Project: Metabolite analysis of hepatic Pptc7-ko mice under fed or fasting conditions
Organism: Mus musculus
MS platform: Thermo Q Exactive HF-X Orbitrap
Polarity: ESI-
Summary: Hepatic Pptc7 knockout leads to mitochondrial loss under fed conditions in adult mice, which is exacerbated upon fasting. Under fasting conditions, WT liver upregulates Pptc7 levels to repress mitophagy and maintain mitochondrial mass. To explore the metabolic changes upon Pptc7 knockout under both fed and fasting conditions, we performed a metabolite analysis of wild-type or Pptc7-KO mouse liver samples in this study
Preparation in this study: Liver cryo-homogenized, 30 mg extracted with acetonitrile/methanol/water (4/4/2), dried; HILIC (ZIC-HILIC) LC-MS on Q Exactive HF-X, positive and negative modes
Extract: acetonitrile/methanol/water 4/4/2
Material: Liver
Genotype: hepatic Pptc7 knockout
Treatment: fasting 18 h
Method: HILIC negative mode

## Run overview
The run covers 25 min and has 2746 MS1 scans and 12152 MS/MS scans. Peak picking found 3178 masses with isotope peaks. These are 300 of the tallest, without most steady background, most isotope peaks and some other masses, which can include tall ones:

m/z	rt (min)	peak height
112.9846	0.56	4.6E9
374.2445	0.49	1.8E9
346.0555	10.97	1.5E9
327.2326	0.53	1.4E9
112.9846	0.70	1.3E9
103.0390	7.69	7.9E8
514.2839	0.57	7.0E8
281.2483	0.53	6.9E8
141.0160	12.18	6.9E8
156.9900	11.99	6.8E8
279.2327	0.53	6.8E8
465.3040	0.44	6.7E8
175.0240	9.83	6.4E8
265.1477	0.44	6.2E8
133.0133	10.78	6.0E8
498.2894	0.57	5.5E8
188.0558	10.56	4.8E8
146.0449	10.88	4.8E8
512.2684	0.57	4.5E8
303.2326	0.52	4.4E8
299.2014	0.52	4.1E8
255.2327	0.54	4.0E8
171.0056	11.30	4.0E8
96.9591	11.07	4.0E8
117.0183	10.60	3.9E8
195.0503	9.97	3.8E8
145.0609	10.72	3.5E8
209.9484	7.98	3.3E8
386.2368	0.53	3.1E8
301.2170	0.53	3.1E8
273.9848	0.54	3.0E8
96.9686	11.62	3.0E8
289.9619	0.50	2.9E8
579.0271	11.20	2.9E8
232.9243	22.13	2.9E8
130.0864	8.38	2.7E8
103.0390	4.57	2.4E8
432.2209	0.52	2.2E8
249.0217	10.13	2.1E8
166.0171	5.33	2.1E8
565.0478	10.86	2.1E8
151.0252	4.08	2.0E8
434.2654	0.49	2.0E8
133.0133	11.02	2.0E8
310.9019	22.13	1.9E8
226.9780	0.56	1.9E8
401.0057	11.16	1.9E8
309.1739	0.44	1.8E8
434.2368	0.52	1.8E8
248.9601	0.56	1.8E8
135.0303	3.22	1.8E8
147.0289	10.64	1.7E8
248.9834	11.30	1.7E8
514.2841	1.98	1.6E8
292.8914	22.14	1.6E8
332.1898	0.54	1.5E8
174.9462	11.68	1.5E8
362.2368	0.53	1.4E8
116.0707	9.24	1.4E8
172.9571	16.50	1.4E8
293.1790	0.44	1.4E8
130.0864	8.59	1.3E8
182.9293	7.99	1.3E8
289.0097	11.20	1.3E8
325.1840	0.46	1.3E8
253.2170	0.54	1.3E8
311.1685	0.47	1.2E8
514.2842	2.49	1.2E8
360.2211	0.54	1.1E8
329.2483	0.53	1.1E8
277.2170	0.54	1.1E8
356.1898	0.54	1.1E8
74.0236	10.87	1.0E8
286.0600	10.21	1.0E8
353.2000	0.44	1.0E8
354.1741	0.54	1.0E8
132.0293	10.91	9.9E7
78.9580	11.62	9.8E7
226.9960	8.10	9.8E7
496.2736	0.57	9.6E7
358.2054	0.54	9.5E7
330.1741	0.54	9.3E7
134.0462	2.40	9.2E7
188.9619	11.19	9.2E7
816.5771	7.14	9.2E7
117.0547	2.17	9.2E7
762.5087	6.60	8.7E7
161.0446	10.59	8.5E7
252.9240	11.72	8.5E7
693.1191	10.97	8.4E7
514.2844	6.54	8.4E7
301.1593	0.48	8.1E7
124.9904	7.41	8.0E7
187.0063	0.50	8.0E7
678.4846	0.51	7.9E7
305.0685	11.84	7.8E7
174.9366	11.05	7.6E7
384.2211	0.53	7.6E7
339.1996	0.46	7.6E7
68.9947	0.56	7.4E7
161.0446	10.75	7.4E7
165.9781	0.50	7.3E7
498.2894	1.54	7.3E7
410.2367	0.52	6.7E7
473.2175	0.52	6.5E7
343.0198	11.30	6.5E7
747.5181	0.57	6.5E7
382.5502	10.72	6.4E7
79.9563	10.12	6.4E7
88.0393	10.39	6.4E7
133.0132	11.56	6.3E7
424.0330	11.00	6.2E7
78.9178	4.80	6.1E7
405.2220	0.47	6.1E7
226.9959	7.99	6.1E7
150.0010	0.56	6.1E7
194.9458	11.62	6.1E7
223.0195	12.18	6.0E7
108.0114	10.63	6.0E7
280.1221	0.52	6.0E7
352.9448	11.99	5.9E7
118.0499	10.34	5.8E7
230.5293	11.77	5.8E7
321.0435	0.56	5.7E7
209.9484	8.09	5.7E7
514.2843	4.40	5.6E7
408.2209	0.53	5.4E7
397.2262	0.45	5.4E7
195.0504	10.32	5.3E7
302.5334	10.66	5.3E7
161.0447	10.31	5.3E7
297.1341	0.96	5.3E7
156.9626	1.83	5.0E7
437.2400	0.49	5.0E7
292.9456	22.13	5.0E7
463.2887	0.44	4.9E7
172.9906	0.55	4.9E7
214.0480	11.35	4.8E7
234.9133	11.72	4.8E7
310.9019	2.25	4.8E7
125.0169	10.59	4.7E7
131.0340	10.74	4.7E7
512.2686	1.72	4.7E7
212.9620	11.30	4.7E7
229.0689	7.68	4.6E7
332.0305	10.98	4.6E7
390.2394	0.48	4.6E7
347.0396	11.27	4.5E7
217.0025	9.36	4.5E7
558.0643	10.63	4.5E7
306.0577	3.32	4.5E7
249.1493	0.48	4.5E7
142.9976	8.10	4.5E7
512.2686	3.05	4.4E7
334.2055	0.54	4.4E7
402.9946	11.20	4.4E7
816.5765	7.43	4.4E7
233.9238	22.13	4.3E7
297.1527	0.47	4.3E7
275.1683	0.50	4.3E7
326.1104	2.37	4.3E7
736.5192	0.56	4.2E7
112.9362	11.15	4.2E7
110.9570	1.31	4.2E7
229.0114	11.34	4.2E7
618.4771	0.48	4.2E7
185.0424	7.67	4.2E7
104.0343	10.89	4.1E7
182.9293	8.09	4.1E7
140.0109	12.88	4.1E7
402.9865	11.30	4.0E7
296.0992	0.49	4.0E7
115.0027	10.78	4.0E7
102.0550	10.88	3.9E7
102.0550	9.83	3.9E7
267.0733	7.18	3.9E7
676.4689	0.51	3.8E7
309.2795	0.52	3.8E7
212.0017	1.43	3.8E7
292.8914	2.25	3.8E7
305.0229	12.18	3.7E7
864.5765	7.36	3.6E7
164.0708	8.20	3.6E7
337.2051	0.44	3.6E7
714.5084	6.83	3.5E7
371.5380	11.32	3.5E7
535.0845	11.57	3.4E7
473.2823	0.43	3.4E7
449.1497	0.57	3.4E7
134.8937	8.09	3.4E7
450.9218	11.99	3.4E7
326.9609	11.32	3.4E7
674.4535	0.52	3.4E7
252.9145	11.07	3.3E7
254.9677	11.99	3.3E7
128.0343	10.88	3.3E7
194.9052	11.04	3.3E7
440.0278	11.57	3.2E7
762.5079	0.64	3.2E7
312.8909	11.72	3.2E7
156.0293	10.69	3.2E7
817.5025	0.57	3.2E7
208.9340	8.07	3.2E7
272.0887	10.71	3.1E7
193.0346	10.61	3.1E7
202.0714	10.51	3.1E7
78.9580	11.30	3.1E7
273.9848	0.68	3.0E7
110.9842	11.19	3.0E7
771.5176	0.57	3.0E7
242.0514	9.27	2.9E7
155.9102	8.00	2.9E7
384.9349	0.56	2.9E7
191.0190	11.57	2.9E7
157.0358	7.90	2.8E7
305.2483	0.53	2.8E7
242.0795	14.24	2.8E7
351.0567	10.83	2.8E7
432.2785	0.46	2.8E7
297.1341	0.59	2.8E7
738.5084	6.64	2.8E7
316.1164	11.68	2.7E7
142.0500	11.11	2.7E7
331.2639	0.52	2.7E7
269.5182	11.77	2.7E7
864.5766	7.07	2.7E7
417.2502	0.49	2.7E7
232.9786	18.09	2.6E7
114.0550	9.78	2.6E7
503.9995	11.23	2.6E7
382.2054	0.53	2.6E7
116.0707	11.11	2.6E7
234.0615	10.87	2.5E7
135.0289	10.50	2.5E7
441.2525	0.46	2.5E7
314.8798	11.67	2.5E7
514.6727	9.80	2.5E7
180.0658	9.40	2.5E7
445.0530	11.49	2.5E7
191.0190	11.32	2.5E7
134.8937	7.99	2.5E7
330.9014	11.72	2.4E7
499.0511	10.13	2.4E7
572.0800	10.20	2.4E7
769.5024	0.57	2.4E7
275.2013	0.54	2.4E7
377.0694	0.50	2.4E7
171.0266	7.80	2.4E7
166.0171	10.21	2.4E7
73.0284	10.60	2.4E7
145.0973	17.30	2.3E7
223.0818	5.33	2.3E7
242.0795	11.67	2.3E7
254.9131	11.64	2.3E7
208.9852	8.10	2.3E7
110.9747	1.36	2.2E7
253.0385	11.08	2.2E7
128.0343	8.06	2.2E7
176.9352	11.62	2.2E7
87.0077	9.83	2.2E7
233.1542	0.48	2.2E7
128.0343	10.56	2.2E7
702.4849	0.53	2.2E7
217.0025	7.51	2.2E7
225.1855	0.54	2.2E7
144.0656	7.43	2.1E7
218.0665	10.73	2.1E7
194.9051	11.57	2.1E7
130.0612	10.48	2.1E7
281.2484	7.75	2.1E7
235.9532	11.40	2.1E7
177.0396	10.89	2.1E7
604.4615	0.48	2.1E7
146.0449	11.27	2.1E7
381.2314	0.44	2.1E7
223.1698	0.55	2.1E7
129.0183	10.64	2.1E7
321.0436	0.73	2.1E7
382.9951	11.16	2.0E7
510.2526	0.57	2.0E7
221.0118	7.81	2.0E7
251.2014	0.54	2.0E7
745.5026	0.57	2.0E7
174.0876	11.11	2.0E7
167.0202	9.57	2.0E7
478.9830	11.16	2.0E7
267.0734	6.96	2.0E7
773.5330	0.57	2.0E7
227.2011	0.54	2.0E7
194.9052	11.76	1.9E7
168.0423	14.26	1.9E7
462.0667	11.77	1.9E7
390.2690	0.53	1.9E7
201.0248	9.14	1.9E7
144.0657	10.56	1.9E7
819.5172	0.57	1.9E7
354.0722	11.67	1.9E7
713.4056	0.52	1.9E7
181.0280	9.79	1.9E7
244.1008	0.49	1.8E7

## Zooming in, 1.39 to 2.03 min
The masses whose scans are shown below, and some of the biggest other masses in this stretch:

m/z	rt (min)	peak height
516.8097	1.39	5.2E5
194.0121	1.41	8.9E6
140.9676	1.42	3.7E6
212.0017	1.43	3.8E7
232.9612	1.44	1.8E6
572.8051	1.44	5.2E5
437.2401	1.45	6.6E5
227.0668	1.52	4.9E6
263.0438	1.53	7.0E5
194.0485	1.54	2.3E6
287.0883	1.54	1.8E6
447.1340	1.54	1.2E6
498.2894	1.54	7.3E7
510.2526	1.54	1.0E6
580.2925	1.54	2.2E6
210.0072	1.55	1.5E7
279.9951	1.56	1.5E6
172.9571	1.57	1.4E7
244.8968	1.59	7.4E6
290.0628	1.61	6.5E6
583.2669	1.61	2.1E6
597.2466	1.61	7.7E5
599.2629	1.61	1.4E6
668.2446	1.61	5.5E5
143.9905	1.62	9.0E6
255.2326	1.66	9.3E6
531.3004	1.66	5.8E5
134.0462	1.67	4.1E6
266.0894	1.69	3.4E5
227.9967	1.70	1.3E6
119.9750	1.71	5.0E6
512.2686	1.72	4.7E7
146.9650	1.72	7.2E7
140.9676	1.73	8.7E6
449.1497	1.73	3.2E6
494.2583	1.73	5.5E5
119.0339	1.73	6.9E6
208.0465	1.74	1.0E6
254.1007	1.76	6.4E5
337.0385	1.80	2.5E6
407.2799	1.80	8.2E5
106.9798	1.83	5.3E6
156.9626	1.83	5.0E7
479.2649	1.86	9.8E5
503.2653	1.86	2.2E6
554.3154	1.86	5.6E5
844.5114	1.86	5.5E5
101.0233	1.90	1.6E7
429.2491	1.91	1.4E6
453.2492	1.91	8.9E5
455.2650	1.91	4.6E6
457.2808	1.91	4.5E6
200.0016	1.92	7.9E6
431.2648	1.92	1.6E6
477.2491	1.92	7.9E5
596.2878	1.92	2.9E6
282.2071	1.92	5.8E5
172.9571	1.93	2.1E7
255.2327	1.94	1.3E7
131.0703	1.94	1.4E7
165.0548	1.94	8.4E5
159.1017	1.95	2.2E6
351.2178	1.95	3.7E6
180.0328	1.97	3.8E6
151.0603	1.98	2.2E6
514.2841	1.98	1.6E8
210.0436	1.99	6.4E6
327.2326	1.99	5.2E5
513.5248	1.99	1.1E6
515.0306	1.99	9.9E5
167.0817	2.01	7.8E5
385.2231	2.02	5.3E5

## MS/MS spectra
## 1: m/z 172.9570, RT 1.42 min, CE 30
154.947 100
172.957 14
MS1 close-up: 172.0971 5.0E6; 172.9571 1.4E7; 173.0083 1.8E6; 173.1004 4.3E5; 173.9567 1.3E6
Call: Likely inorganic or metal-containing ion.

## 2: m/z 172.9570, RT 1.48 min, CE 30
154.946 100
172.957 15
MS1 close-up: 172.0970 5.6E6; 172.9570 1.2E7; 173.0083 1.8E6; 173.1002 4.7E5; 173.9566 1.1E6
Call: Likely inorganic or metal-containing ion.

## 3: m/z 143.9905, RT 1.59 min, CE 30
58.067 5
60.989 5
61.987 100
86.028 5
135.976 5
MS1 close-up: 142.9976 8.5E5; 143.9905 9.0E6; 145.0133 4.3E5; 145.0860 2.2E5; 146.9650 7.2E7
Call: Likely inorganic or metal-containing ion.

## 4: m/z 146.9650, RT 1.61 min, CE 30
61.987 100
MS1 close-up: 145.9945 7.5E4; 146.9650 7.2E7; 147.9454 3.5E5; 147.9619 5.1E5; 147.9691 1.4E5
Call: Likely inorganic or metal-containing ion.

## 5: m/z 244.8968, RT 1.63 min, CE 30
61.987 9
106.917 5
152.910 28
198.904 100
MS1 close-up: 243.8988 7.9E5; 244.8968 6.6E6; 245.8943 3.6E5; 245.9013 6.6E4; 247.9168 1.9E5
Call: Likely inorganic or metal-containing ion.

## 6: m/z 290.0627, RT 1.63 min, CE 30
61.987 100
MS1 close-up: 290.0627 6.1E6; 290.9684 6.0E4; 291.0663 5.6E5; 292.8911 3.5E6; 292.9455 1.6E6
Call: Likely inorganic or metal-containing ion.

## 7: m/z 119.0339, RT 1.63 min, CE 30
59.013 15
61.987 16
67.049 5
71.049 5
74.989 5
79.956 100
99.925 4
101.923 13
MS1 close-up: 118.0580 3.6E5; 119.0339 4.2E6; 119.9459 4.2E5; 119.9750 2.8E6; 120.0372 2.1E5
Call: Precursor loses C2H4O2 to 59.013.

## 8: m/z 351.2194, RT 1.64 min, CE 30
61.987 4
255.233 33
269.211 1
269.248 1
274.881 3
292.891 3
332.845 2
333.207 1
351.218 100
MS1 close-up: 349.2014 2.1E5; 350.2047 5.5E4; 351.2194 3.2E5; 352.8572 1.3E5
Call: Candidate ion formulas, none certain: C20H31O5-, score 0.58; C17H35O5S-, score 0.42.

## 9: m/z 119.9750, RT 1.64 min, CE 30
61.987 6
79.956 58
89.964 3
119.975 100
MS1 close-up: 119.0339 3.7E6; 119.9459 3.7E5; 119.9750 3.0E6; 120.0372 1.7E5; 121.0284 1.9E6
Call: Likely formula C2H3NO3S ([M-H]-, ion C2H2NO3S-).
Chance of each structure for C2H3NO3S [M-H]-: cyanomethanesulfonic acid, N#CCS(=O)(=O)O (11%); oxirene-2-sulfonamide, NS(=O)(=O)C1=CO1 (4%); none of these (85%)
Assigned peaks: 89.964 CNO2S- (loss of CH2O); 119.975 precursor

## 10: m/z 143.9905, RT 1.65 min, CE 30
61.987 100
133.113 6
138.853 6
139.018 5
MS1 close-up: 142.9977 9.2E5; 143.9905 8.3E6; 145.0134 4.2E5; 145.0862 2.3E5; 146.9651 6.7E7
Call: Likely inorganic or metal-containing ion.

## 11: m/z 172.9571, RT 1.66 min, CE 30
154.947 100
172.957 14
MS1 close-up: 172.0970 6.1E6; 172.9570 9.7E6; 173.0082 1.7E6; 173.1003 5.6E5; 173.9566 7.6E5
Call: Likely inorganic or metal-containing ion.

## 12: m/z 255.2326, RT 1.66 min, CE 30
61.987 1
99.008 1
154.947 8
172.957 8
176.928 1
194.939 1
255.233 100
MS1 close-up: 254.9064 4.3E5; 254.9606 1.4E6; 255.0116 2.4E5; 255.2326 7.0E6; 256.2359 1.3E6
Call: Likely formula C16H32O2 ([M-H]-, ion C16H31O2-).

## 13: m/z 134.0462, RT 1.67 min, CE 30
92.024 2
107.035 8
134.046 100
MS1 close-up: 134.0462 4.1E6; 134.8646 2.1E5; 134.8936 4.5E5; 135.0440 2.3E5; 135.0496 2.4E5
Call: Likely inorganic or metal-containing ion. A better scan would help confirm this.

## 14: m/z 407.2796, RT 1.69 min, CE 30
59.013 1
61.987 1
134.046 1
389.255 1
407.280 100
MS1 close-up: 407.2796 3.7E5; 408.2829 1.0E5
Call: Best ion formula, uncertain: C24H39O5-.

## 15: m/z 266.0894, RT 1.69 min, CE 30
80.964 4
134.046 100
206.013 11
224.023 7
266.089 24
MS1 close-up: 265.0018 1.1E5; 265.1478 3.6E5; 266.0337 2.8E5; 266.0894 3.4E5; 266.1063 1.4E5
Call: Tentatively Adenosine, Nc1ncnc2c1ncn2C1OC(CO)C(O)C1O (C10H13N5O4, [M-H]-). The spectrum may be mixed.
Chance of each structure for C10H13N5O4 [M-H]-: Adenosine, Nc1ncnc2c1ncn2C1OC(CO)C(O)C1O (51%); Nc1nncc2c1ncn2C1OC(CO)C(O)C1O (5%); none of these (44%)
Assigned peaks: 134.046 C5H4N5-; 266.089 precursor

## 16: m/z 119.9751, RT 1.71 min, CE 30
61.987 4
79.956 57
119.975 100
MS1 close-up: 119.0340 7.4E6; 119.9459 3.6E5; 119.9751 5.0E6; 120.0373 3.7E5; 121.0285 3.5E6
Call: Likely formula C2H3NO3S ([M-H]-, ion C2H2NO3S-).
Chance of each structure for C2H3NO3S [M-H]-: cyanomethanesulfonic acid, N#CCS(=O)(=O)O (11%); oxirene-2-sulfonamide, NS(=O)(=O)C1=CO1 (4%); none of these (85%)

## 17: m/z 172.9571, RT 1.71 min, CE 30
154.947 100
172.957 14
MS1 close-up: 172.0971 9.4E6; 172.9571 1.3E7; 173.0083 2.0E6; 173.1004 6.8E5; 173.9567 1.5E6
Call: Likely inorganic or metal-containing ion.

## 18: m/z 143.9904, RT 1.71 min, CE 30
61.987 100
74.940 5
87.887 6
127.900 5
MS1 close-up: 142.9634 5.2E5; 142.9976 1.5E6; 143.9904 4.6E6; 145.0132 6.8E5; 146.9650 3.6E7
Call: Likely inorganic or metal-containing ion.

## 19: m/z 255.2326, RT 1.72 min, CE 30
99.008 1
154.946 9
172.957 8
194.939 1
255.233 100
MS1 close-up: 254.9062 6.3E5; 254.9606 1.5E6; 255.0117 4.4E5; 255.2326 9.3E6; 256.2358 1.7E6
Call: Likely formula C16H32O2 ([M-H]-, ion C16H31O2-).

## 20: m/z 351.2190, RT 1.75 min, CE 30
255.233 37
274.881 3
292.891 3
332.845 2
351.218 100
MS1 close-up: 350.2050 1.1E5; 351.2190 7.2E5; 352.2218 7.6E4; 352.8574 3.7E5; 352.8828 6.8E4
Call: Best ion formula, uncertain: C20H31O5-. A better scan would help confirm this.

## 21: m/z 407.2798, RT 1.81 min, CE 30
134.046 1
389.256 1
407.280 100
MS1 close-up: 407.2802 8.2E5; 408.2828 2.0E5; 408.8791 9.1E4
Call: Best ion formula, uncertain: C24H39O5-. A better scan would help confirm this.

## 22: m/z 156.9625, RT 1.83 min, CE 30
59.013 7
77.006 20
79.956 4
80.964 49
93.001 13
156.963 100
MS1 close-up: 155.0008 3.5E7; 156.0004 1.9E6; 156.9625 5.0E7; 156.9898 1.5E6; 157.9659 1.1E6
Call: Tentatively 1-hydroxy-2-sulfosulfanylethane, O=S(=O)(O)SCCO (C2H6O4S2, [M-H]-). Likely class: Organic sulfuric acids and derivatives.
Chance of each structure for C2H6O4S2 [M-H]-: 1-hydroxy-2-sulfosulfanylethane, O=S(=O)(O)SCCO (68%); sulfosulfanyloxyethane, CCOSS(=O)(=O)O (6%); none of these (26%)
Assigned peaks: 59.013 C2H3O2- (loss of H2O2S2); 77.006 C2H5OS- (loss of SO3); 80.964 HO3S- (loss of C2H4OS); 93.001 C2H5O2S- (loss of O2S); 156.963 precursor

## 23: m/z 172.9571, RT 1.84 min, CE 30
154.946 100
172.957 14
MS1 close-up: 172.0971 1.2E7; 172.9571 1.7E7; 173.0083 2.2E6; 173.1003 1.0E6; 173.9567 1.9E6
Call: Likely inorganic or metal-containing ion.

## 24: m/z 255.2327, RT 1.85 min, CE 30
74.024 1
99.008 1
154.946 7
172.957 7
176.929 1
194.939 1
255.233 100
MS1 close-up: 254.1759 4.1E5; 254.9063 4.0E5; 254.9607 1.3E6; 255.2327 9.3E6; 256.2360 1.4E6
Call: Likely formula C16H32O2 ([M-H]-, ion C16H31O2-).

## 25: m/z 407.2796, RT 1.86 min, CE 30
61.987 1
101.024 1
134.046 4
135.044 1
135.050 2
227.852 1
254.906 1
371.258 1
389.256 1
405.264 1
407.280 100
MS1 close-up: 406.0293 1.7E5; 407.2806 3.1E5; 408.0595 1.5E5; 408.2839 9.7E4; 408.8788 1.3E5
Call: Best ion formula, uncertain: C24H39O5-.

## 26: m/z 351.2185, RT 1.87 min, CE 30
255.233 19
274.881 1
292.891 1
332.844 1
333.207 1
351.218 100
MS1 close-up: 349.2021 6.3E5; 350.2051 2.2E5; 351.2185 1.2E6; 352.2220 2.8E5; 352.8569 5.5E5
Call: Best ion formula, uncertain: C20H31O5-. A better scan would help confirm this.

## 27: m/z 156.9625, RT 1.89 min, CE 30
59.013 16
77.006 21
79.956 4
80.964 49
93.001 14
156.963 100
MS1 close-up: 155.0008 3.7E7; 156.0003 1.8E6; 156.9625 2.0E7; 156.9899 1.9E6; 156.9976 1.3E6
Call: Tentatively 1-hydroxy-2-sulfosulfanylethane, O=S(=O)(O)SCCO (C2H6O4S2, [M-H]-). Likely class: Organic sulfuric acids and derivatives.
Chance of each structure for C2H6O4S2 [M-H]-: 1-hydroxy-2-sulfosulfanylethane, O=S(=O)(O)SCCO (68%); sulfosulfanyloxyethane, CCOSS(=O)(=O)O (6%); none of these (26%)
Assigned peaks: 59.013 C2H3O2- (loss of H2O2S2); 77.006 C2H5OS- (loss of SO3); 80.964 HO3S- (loss of C2H4OS); 93.001 C2H5O2S- (loss of O2S); 156.963 precursor

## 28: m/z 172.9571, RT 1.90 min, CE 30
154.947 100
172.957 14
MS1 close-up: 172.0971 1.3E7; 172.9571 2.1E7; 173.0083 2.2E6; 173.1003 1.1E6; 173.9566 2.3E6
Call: Likely inorganic or metal-containing ion.

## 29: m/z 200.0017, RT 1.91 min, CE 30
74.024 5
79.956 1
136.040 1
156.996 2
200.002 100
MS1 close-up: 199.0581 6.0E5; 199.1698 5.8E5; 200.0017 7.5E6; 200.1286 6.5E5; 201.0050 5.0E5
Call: Likely formula C7H7NO4S ([M-H]-, ion C7H6NO4S-).

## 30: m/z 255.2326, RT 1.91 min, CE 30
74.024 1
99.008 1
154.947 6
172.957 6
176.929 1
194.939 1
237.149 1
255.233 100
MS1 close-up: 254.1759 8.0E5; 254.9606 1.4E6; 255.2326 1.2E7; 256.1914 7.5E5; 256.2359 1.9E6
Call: Likely formula C16H32O2 ([M-H]-, ion C16H31O2-).

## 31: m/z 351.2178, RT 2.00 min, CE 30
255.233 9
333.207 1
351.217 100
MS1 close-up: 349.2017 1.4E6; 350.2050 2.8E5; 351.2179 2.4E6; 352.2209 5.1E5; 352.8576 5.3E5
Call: Best ion formula, uncertain: C20H31O5-.

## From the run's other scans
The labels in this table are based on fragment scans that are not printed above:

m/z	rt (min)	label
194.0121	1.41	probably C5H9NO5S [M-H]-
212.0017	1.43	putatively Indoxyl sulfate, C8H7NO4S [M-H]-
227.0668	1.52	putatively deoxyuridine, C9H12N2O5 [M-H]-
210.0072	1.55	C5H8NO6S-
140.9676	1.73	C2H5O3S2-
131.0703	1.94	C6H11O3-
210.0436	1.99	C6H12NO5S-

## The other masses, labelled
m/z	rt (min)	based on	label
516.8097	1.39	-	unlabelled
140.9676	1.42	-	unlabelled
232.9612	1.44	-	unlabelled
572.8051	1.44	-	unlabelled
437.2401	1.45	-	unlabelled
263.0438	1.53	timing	probably [M+Cl]- of the molecule that gives 227.0668 (putatively deoxyuridine)
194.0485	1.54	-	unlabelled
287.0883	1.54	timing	probably [M+CH3COO]- of the molecule that gives 227.0668 (putatively deoxyuridine)
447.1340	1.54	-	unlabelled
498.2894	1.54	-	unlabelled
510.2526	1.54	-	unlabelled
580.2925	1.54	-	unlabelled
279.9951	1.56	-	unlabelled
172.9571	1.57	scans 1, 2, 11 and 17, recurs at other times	probably an inorganic or metal-containing ion (perhaps background, or a peak's tail)
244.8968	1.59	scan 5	probably an inorganic or metal-containing ion
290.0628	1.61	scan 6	probably an inorganic or metal-containing ion
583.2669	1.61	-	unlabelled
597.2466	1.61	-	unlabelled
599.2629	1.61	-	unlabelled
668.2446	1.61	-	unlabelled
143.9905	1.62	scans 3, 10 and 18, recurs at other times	probably an inorganic or metal-containing ion (perhaps background, or a peak's tail)
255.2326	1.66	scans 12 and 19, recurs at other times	probably C16H32O2 [M-H]- (perhaps background, or a peak's tail)
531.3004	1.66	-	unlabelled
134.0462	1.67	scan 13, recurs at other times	probably an inorganic or metal-containing ion (perhaps background, or a peak's tail)
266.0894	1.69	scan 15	tentatively Adenosine, C10H13N5O4 [M-H]- (the spectrum may be mixed)
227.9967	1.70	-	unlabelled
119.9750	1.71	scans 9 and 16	probably C2H3NO3S [M-H]-
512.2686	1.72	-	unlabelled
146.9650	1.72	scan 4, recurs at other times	probably an inorganic or metal-containing ion (perhaps background, or a peak's tail)
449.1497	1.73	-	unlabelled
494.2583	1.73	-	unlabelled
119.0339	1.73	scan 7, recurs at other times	unlabelled (perhaps background, or a peak's tail)
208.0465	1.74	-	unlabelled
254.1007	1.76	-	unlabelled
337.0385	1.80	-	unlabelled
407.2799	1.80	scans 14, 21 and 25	tentatively C24H39O5-
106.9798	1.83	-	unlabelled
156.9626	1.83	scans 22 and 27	tentatively 1-hydroxy-2-sulfosulfanylethane, C2H6O4S2 [M-H]-
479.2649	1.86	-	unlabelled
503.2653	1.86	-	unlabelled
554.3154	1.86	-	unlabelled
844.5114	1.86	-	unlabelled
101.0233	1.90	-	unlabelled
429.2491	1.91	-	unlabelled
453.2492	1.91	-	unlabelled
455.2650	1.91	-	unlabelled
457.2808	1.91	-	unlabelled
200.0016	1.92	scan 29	probably C7H7NO4S [M-H]-
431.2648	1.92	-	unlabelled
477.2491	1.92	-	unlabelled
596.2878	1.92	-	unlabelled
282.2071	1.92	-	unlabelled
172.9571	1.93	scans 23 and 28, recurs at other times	probably an inorganic or metal-containing ion (perhaps background, or a peak's tail)
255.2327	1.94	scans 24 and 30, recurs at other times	probably C16H32O2 [M-H]- (perhaps background, or a peak's tail)
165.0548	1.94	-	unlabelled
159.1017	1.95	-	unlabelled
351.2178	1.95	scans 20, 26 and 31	tentatively C20H31O5-
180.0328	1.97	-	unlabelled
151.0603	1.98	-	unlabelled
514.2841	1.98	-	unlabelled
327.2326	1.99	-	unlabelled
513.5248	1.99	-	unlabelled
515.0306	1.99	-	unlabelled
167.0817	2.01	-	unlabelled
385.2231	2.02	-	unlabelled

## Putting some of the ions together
- At 1.52 min, 3 masses probably come from one molecule, putatively deoxyuridine (C9H12N2O5): 227.0668 [M-H]-, 287.0883 [M+CH3COO]- and 263.0438 [M+Cl]-.